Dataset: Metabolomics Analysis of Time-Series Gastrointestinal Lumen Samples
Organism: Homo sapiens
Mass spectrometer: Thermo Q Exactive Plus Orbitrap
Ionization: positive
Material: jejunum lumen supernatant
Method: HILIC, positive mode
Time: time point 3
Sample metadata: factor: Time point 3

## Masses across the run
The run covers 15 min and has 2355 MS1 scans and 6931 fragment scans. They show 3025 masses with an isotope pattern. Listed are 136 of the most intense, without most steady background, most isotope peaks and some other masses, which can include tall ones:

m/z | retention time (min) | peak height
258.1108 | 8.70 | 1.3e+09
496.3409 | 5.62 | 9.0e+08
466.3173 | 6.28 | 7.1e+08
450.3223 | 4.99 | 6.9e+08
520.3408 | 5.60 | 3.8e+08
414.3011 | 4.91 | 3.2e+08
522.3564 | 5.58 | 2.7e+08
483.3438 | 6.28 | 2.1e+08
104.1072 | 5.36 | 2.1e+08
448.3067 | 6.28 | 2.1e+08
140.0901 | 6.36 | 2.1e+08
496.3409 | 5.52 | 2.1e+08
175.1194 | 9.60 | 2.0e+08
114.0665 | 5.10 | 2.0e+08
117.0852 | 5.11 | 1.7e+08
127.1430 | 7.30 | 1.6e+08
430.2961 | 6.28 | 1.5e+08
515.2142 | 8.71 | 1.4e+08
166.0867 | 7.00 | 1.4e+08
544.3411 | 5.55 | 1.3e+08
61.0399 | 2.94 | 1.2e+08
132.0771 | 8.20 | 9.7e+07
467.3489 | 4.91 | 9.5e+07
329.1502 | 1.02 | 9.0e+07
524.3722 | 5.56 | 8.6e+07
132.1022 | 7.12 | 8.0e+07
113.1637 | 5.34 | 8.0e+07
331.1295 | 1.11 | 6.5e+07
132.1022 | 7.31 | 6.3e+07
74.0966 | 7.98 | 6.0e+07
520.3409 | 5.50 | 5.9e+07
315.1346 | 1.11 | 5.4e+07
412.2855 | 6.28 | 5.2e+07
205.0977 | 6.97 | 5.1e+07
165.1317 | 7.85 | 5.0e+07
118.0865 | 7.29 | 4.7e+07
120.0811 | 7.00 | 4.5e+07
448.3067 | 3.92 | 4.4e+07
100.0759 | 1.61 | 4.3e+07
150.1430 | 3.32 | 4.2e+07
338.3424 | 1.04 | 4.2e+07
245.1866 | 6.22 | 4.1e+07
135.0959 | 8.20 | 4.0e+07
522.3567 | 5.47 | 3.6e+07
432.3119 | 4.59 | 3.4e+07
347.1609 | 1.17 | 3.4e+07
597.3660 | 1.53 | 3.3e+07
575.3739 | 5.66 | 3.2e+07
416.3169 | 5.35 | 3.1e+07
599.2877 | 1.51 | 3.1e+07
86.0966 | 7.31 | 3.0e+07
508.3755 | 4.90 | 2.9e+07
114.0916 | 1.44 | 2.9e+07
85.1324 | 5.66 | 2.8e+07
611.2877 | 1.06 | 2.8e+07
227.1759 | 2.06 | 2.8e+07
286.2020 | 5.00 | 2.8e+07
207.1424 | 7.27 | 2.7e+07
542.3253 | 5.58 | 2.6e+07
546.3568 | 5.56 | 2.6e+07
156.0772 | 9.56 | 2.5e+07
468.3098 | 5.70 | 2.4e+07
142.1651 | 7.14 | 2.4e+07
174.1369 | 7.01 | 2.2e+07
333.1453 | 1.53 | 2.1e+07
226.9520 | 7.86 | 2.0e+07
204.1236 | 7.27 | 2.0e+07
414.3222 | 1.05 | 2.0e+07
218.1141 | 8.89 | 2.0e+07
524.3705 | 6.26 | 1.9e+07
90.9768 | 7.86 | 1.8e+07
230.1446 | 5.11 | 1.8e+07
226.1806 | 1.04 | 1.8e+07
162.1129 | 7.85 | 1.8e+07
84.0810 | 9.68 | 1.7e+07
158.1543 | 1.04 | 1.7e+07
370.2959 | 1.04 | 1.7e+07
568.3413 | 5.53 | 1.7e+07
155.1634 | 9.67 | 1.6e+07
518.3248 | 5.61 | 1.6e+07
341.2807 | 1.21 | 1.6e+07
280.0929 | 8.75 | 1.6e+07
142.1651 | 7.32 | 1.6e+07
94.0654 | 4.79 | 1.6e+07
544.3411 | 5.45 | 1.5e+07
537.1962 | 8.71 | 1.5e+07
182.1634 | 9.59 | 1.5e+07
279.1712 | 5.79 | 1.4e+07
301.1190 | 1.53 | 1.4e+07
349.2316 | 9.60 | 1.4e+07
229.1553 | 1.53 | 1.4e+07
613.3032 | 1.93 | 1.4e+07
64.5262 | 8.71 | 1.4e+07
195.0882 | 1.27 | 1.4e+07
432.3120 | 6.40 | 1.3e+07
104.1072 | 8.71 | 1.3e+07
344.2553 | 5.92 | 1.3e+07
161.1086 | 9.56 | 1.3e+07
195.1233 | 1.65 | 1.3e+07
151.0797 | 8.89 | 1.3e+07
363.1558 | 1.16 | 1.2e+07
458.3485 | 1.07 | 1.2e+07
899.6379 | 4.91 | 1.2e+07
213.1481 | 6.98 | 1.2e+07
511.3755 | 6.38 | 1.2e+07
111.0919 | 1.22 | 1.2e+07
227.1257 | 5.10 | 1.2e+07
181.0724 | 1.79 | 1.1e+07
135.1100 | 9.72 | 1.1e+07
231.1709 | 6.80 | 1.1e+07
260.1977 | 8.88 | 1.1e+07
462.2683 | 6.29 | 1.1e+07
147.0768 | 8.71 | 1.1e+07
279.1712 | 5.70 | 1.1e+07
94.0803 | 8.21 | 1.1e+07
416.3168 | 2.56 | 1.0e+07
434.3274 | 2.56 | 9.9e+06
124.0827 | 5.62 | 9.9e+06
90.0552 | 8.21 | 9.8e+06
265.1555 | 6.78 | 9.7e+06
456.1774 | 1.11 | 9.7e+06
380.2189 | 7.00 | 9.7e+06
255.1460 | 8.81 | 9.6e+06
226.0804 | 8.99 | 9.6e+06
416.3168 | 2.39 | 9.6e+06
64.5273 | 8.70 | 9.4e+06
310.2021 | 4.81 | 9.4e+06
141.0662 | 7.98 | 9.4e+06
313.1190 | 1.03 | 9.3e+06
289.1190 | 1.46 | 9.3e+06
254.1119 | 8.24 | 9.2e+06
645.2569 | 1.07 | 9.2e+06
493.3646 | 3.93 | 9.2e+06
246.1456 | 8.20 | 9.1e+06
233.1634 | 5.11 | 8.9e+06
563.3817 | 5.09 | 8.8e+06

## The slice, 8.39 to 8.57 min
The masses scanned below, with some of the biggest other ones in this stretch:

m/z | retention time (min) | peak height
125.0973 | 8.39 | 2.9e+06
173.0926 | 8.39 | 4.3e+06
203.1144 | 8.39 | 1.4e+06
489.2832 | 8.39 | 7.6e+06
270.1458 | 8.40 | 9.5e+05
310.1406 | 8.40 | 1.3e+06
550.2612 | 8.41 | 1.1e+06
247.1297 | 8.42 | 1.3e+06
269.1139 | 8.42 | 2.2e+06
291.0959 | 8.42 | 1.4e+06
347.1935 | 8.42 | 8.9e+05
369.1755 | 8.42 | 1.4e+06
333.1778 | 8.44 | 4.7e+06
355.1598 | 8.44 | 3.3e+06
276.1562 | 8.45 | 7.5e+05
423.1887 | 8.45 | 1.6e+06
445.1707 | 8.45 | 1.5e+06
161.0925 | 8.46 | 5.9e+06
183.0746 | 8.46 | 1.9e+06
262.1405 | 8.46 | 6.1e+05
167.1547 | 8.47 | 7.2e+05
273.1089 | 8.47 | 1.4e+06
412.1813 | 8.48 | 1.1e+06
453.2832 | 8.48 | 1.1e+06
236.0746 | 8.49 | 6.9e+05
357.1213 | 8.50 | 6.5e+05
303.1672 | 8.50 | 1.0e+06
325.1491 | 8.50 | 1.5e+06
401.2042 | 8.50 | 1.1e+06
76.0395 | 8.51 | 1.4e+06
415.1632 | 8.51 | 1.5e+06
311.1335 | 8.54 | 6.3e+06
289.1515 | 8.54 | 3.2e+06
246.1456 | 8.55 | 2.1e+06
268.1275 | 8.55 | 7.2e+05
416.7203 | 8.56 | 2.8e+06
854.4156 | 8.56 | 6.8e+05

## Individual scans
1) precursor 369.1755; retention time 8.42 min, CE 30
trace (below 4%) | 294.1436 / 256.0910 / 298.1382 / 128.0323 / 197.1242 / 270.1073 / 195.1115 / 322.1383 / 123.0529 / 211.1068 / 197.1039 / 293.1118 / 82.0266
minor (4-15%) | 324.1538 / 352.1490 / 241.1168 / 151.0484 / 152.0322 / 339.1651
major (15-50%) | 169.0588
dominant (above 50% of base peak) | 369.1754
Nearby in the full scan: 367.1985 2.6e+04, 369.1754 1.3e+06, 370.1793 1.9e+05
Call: C14H26N4NaO6+; most likely C14H26N4O6 as [M+Na]+. No structure assigned. (p = 0.99). Likely class: Polypeptides.
Fragment ions: 123.0529 = C4H8N2NaO+; 128.0323 = C3H7NNaO3+; 151.0484 = C5H8N2NaO2+; 152.0322 = C5H7NNaO3+; 169.0588 = C5H10N2NaO3+; 195.1115 = C8H16N2NaO2+; 197.1039 = C8H13N4O2+; 197.1242 = C5H17N4O4+; 211.1068 = C8H16N2NaO3+; 241.1168 = C9H18N2NaO4+; 256.0910 = C8H15N3NaO5+; 270.1073 = C9H17N3NaO5+ loss of C5H9NO; 294.1436 = C12H21N3NaO4+ loss of C2H5NO2; 298.1382 = C11H21N3NaO5+ loss of C3H5NO; 322.1383 = C13H21N3NaO5+ loss of CH5NO; 324.1538 = C13H23N3NaO5+ loss of CH3NO; 339.1651 = C13H24N4NaO5+ loss of CH2O; 352.1490 = C14H23N3NaO6+ loss of NH3; 369.1754 = C14H26N4NaO6+ precursor

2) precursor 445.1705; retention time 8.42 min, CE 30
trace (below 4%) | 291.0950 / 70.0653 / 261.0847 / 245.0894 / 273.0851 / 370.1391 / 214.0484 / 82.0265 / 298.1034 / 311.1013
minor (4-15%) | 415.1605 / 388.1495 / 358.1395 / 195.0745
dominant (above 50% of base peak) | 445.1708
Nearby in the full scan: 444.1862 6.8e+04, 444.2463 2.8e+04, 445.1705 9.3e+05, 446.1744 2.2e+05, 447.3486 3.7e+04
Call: C19H26N4NaO7+; most likely C19H26N4O7 as [M+Na]+. No structure assigned. (p = 0.99). Likely class: Polypeptides.
Ranked candidates for C19H26N4O7 [M+Na]+: 0.18 NC(CO)C(=O)NC(Cc1ccc(O)cc1)C(=O)N1CCCC1C(=O)NCC(=O)O (in silico); 0.82 something else
Fragment ions: 70.0653 = C4H8N+; 82.0265 = C2H5NNaO+; 195.0745 = C7H12N2NaO3+; 214.0484 = C10H9NNaO3+; 261.0847 = C11H14N2NaO4+; 273.0851 = C12H14N2NaO4+; 298.1034 = C12H16N3O6+; 311.1013 = C15H16N2NaO4+; 370.1391 = C17H21N3NaO5+ loss of C2H5NO2; 388.1495 = C17H23N3NaO6+ loss of C2H3NO; 415.1605 = C18H24N4NaO6+ loss of CH2O; 445.1708 = C19H26N4NaO7+ precursor

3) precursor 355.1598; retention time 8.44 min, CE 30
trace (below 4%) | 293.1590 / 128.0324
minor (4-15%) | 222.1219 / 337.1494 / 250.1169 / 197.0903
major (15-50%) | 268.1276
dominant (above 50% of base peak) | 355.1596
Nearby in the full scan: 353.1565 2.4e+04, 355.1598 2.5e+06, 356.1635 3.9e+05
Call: C13H24N4NaO6+; most likely C13H24N4O6 as [M+Na]+. No structure assigned. (p = 0.99). Likely class: Polypeptides.
Ranked candidates for C13H24N4O6 [M+Na]+: 0.13 CC(NC(=O)CNC(=O)C(N)C(C)C)C(=O)NC(CO)C(=O)O (in silico); 0.87 something else
Fragment ions: 128.0324 = C3H7NNaO3+; 197.0903 = C7H14N2NaO3+; 222.1219 = C9H17N3NaO2+; 250.1169 = C10H17N3NaO3+; 268.1276 = C10H19N3NaO4+ loss of C3H5NO2; 293.1590 = C12H22N4NaO3+ loss of CH2O3; 337.1494 = C13H22N4NaO5+ loss of H2O; 355.1596 = C13H24N4NaO6+ precursor

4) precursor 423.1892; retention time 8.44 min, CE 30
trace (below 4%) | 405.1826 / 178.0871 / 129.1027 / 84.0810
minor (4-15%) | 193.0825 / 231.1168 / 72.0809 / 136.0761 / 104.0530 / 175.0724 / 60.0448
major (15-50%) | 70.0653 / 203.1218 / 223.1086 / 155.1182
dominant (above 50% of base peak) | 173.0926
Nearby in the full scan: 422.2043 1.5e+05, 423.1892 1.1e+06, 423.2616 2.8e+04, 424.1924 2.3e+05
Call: Appears at about the same time as scan 2, and together they fit one molecule, C19H26N4O7, as [M+Na]+ there and [M+H]+ here. The ion is then C19H27N4O7+.
Fragment ions: 60.0448 = C2H6NO+; 70.0653 = C4H8N+; 72.0809 = C4H10N+; 136.0761 = C8H10NO+; 155.1182 = C8H15N2O+; 173.0926 = C7H13N2O3+; 175.0724 = C6H11N2O4+; 193.0825 = C6H13N2O5+; 223.1086 = C11H15N2O3+

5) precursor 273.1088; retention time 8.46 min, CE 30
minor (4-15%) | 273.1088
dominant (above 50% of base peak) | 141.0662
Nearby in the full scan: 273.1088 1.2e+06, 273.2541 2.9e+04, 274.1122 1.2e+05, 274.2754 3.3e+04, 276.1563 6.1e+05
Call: Composition C11H17N2O6+; not identified further. (p = 0.96).
Fragment ions: 141.0662 = C6H9N2O2+; 273.1088 = C11H17N2O6+ precursor

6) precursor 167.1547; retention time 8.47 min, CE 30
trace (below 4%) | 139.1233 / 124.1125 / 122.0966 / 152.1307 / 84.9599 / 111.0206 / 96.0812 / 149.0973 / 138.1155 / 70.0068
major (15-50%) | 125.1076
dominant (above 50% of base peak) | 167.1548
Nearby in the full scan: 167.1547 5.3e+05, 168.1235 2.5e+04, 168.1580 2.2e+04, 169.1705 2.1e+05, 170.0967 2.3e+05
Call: Composition C10H19N2+; not identified further. (p = 0.99).
Fragment ions: 96.0812 = C6H10N+ loss of C4H9N; 122.0966 = C8H12N+ loss of C2H7N; 124.1125 = C8H14N+ loss of C2H5N; 125.1076 = C7H13N2+ loss of C3H6; 139.1233 = C8H15N2+ loss of C2H4; 167.1548 = C10H19N2+ precursor

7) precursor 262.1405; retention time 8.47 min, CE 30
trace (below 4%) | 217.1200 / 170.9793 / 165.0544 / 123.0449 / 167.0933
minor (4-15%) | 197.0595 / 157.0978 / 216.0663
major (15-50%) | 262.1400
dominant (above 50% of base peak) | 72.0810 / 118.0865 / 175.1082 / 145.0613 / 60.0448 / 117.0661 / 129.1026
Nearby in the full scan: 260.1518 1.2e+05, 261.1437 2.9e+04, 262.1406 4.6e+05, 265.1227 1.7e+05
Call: Tentatively Ser-Gly-Val, CC(C)C(NC(=O)CNC(=O)C(N)CO)C(=O)O or a related isomer (C10H19N3O5, [M+H]+). (p = 0.61). Likely class: Carboxylic acids and derivatives.
Fragment ions: 60.0448 = C2H6NO+; 72.0810 = C4H10N+; 117.0661 = C4H9N2O2+; 118.0865 = C5H12NO2+; 129.1026 = C6H13N2O+; 145.0613 = C5H9N2O3+; 157.0978 = C7H13N2O2+; 175.1082 = C7H15N2O3+ loss of C3H5NO2; 262.1400 = C10H20N3O5+ precursor

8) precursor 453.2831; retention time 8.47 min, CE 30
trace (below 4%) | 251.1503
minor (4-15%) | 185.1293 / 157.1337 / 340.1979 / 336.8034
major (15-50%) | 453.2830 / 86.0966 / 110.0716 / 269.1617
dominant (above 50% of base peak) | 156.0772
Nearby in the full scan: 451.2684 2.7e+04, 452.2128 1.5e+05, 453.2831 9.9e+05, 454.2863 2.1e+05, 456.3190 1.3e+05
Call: Tentatively Ala-Leu-Leu-His, CC(C)CC(NC(=O)C(C)N)C(=O)NC(CC(C)C)C(=O)NC(Cc1cnc[nH]1)C(=O)O or a related isomer (C21H36N6O5, [M+H]+). (p = 0.52). Likely class: Polypeptides.
Fragment ions: 86.0966 = C5H12N+; 110.0716 = C5H8N3+; 156.0772 = C6H10N3O2+; 157.1337 = C8H17N2O+; 185.1293 = C9H17N2O2+; 269.1617 = C12H21N4O3+; 340.1979 = C15H26N5O4+; 453.2830 = C21H37N6O5+ precursor

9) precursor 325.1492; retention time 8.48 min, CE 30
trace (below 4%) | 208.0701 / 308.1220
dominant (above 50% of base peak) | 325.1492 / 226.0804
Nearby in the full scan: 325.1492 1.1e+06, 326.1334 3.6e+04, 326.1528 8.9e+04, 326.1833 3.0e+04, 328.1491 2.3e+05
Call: C12H22N4NaO5+; most likely C12H22N4O5 as [M+Na]+. No structure assigned. (p = 0.96).
Fragment ions: 208.0701 = C7H11N3NaO3+; 226.0804 = C7H13N3NaO4+ loss of C5H9NO; 325.1492 = C12H22N4NaO5+ precursor

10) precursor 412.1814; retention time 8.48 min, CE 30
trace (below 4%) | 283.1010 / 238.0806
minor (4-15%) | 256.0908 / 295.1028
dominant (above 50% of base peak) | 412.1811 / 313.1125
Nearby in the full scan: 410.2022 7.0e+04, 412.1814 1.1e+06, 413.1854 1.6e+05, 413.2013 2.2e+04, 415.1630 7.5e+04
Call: Ion formula probably C15H27N5NaO7+. A better scan would help confirm this. (p = 0.82).
Fragment ions: 238.0806 = C8H13N3NaO4+; 256.0908 = C8H15N3NaO5+; 283.1010 = C9H16N4NaO5+; 295.1028 = C10H16N4NaO5+; 313.1125 = C10H18N4NaO6+ loss of C5H9NO; 412.1811 = C15H27N5NaO7+ precursor

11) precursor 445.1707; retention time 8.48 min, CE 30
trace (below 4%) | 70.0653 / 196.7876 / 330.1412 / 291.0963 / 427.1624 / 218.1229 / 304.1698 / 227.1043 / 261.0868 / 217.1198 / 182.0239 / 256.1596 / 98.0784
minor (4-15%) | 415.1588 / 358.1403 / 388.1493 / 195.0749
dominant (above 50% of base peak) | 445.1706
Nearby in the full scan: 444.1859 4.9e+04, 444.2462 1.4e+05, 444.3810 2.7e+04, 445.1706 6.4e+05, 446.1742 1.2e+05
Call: C19H26N4NaO7+; most likely C19H26N4O7 as [M+Na]+. No structure assigned. (p = 0.97). Likely class: Polypeptides.
Ranked candidates for C19H26N4O7 [M+Na]+: 0.18 NC(CO)C(=O)NC(Cc1ccc(O)cc1)C(=O)N1CCCC1C(=O)NCC(=O)O (in silico); 0.82 something else
Fragment ions: 70.0653 = C4H8N+; 195.0749 = C7H12N2NaO3+; 217.1198 = C12H18NaO2+; 227.1043 = C13H16NaO2+; 261.0868 = C13H13N2O4+; 291.0963 = C12H16N2NaO5+; 358.1403 = C18H20N3O5+; 388.1493 = C17H23N3NaO6+ loss of C2H3NO; 415.1588 = C18H24N4NaO6+ loss of CH2O; 445.1706 = C19H26N4NaO7+ precursor

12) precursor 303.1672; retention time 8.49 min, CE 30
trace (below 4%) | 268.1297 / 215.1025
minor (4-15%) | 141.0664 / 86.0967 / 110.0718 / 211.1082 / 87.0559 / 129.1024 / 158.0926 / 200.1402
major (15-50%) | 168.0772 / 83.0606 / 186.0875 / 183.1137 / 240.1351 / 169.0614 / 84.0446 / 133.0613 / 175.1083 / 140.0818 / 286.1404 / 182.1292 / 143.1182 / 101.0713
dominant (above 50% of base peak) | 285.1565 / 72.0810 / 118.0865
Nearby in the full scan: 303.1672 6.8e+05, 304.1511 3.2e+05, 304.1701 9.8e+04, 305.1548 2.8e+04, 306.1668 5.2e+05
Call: Appears at about the same time as scan 9, and the two masses fit one molecule, C12H22N4O5, as [M+Na]+ there and [M+H]+ here. That would make the ion C12H23N4O5+.
Ranked candidates for C12H22N4O5 [M+H]+: 0.48 Gln-Gly-Val, CC(C)C(NC(=O)CNC(=O)C(N)CCC(N)=O)C(=O)O; 0.52 something else
Fragment ions: 72.0810 = C4H10N+; 83.0606 = C4H7N2+; 84.0446 = C4H6NO+; 86.0967 = C5H12N+; 87.0559 = C3H7N2O+; 101.0713 = C4H9N2O+; 110.0718 = C5H8N3+; 118.0865 = C5H12NO2+; 129.1024 = C6H13N2O+; 133.0613 = C4H9N2O3+; 140.0818 = C6H10N3O+; 141.0664 = C6H9N2O2+; 143.1182 = C7H15N2O+; 158.0926 = C6H12N3O2+; 168.0772 = C7H10N3O2+; 169.0614 = C7H9N2O3+; 175.1083 = C7H15N2O3+; 182.1292 = C9H16N3O+; 183.1137 = C9H15N2O2+; 186.0875 = C7H12N3O3+; 200.1402 = C9H18N3O2+; 211.1082 = C10H15N2O3+ loss of C2H8N2O2; 240.1351 = C11H18N3O3+ loss of CH5NO2; 285.1565 = C12H21N4O4+ loss of H2O; 286.1404 = C12H20N3O5+ loss of NH3

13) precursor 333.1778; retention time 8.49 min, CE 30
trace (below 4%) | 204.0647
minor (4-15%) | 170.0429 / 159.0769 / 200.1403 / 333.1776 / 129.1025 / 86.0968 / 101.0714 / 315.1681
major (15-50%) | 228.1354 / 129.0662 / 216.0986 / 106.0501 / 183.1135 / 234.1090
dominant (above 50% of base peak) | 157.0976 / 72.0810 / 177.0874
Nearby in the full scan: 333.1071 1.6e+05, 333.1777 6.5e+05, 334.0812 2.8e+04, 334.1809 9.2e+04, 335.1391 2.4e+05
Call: Appears at about the same time as scan 3, and the two masses fit one molecule, C13H24N4O6, as [M+Na]+ there and [M+H]+ here. So this ion is probably C13H25N4O6+.
Ranked candidates for C13H24N4O6 [M+H]+: 0.22 CC(NC(=O)CNC(=O)C(N)C(C)C)C(=O)NC(CO)C(=O)O (in silico); 0.78 something else
Fragment ions: 72.0810 = C4H10N+; 86.0968 = C5H12N+; 101.0714 = C4H9N2O+; 106.0501 = C3H8NO3+; 129.0662 = C5H9N2O2+; 129.1025 = C6H13N2O+; 157.0976 = C7H13N2O2+; 159.0769 = C6H11N2O3+; 170.0429 = C5H6N4O3+•; 177.0874 = C6H13N2O4+; 183.1135 = C9H15N2O2+; 200.1403 = C9H18N3O2+; 216.0986 = C8H14N3O4+; 228.1354 = C10H18N3O3+; 234.1090 = C8H16N3O5+ loss of C5H9NO; 333.1776 = C13H25N4O6+ precursor

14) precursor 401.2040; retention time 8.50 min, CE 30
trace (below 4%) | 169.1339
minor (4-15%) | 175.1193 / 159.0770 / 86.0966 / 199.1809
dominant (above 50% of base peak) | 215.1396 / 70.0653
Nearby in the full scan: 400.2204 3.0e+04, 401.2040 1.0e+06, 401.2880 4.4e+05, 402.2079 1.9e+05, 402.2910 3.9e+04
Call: C17H29N4O7+; most likely C17H28N4O7 as [M+H]+. No structure assigned. (p = 0.93). Likely class: Polypeptides.
Ranked candidates for C17H28N4O7 [M+H]+: 0.13 CC(C)C(NC(=O)C1CCCN1C(=O)C(CCC(=O)O)NC(=O)CN)C(=O)O (in silico); 0.87 something else
Fragment ions: 70.0653 = C4H8N+; 86.0966 = C5H12N+; 159.0770 = C6H11N2O3+; 175.1193 = C6H15N4O2+; 199.1809 = C11H23N2O+; 215.1396 = C10H19N2O3+

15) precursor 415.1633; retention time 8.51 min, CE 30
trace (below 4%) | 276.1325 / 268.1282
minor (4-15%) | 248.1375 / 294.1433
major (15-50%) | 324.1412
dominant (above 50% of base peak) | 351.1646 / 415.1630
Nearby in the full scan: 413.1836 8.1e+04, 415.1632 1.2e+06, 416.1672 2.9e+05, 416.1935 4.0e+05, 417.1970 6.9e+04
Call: Ion formula probably C15H28N4NaO6S+. (p = 0.71).
Fragment ions: 248.1375 = C11H19N3NaO2+; 294.1433 = C12H21N3NaO4+; 324.1412 = C12H21N4NaO5+•; 351.1646 = C14H24N4NaO5+ loss of CH4OS; 415.1630 = C15H28N4NaO6S+ precursor

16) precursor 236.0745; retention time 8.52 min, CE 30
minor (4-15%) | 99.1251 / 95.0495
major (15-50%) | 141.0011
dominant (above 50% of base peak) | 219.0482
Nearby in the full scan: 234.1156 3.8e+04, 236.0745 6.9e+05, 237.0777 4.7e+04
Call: Diphenylsulfone, O=S(=O)(c1ccccc1)c1ccccc1; C12H10O2S, [M+NH4]+. No standard was run. (p = 0.95). Likely class: Benzene and substituted derivatives.
Ranked candidates for C12H10O2S [M+NH4]+: 0.95 Diphenylsulfone, O=S(=O)(c1ccccc1)c1ccccc1; 0.05 something else
Fragment ions: 95.0495 = C6H7O+; 141.0011 = C6H5O2S+ (piece *S(=O)(=O)c1ccccc1); 219.0482 = C12H11O2S+ loss of NH3

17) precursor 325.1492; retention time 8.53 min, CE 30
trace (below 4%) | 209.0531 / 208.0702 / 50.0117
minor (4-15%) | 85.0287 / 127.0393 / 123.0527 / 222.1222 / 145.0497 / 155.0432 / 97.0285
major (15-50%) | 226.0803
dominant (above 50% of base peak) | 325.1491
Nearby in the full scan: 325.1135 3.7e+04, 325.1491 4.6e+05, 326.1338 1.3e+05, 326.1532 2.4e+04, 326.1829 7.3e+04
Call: C12H22N4NaO5+; most likely C12H22N4O5 as [M+Na]+. No structure assigned. (p = 0.98).
Fragment ions: 85.0287 = C4H5O2+; 97.0285 = C5H5O2+; 123.0527 = C4H8N2NaO+; 127.0393 = C6H7O3+; 155.0432 = C4H8N2NaO3+; 222.1222 = C9H17N3NaO2+; 226.0803 = C7H13N3NaO4+ loss of C5H9NO; 325.1491 = C12H22N4NaO5+ precursor

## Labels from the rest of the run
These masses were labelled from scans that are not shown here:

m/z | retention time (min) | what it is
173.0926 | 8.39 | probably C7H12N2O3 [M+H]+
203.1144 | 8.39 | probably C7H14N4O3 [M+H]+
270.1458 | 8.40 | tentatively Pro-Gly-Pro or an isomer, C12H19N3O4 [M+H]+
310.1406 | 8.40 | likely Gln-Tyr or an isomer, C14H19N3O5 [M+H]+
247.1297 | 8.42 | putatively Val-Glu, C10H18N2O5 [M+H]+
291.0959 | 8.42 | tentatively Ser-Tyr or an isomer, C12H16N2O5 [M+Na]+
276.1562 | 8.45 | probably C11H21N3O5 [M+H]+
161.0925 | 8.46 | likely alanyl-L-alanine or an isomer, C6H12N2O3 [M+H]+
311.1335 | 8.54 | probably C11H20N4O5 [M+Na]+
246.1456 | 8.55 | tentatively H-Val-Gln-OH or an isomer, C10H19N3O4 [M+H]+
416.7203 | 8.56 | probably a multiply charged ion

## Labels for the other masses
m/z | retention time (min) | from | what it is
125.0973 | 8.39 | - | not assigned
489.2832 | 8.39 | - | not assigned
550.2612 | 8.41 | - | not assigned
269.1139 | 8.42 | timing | probably [M+H]+ of the molecule that gives 291.0959 (tentatively Ser-Tyr or an isomer)
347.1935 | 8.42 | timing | probably [M+H]+ of the molecule that gives 369.1755 (C14H26N4O6)
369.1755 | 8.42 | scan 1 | probably C14H26N4O6 [M+Na]+
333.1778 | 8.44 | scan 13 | probably C13H24N4O6 [M+H]+
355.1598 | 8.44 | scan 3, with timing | probably [M+Na]+ of the molecule that gives 333.1778 (C13H24N4O6)
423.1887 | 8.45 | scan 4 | probably C19H26N4O7 [M+H]+
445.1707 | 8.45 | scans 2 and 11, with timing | probably [M+Na]+ of the molecule that gives 423.1887 (C19H26N4O7)
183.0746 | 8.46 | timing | probably [M+Na]+ of the molecule that gives 161.0925 (likely alanyl-L-alanine or an isomer)
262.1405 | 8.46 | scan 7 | tentatively Ser-Gly-Val or an isomer, C10H19N3O5 [M+H]+
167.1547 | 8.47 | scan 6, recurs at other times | C10H19N2+ (perhaps background, or a peak's tail)
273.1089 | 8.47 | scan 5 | C11H17N2O6+
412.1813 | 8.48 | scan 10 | tentatively C15H27N5NaO7+
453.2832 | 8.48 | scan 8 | tentatively Ala-Leu-Leu-His or an isomer, C21H36N6O5 [M+H]+
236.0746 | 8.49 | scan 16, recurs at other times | Diphenylsulfone, C12H10O2S [M+NH4]+, usually a lab contaminant (perhaps background, or a peak's tail)
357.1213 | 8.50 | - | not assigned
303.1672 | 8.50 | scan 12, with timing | probably [M+H]+ of the molecule that gives 325.1491 (C12H22N4O5)
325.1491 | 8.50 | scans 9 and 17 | probably C12H22N4O5 [M+Na]+
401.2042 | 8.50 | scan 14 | probably C17H28N4O7 [M+H]+
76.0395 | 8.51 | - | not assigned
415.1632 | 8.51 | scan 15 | tentatively C15H28N4NaO6S+
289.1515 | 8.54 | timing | probably [M+H]+ of the molecule that gives 311.1335 (C11H20N4O5)
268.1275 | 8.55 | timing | probably [M+Na]+ of the molecule that gives 246.1456 (tentatively H-Val-Gln-OH or an isomer)
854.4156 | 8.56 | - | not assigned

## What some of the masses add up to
- At 8.42 min, 2 masses probably come from one molecule, tentatively Ser-Tyr or an isomer (C12H16N2O5): 291.0959 [M+Na]+ and 269.1139 [M+H]+.
- At 8.42 min, 2 masses probably come from one molecule, C14H26N4O6: 369.1755 [M+Na]+ and 347.1935 [M+H]+.
- At 8.44 min, 2 masses probably come from one molecule, C13H24N4O6: 333.1778 [M+H]+ and 355.1598 [M+Na]+.
- At 8.45 min, 2 masses probably come from one molecule, C19H26N4O7: 423.1887 [M+H]+ and 445.1707 [M+Na]+.
- At 8.46 min, 2 masses probably come from one molecule, likely alanyl-L-alanine or an isomer (C6H12N2O3): 161.0925 [M+H]+ and 183.0746 [M+Na]+.
- At 8.50 min, 2 masses probably come from one molecule, C12H22N4O5: 325.1491 [M+Na]+ and 303.1672 [M+H]+.
- At 8.54 min, 2 masses probably come from one molecule, C11H20N4O5: 311.1335 [M+Na]+ and 289.1515 [M+H]+.
- At 8.55 min, 2 masses probably come from one molecule, tentatively H-Val-Gln-OH or an isomer (C10H19N3O4): 246.1456 [M+H]+ and 268.1275 [M+Na]+.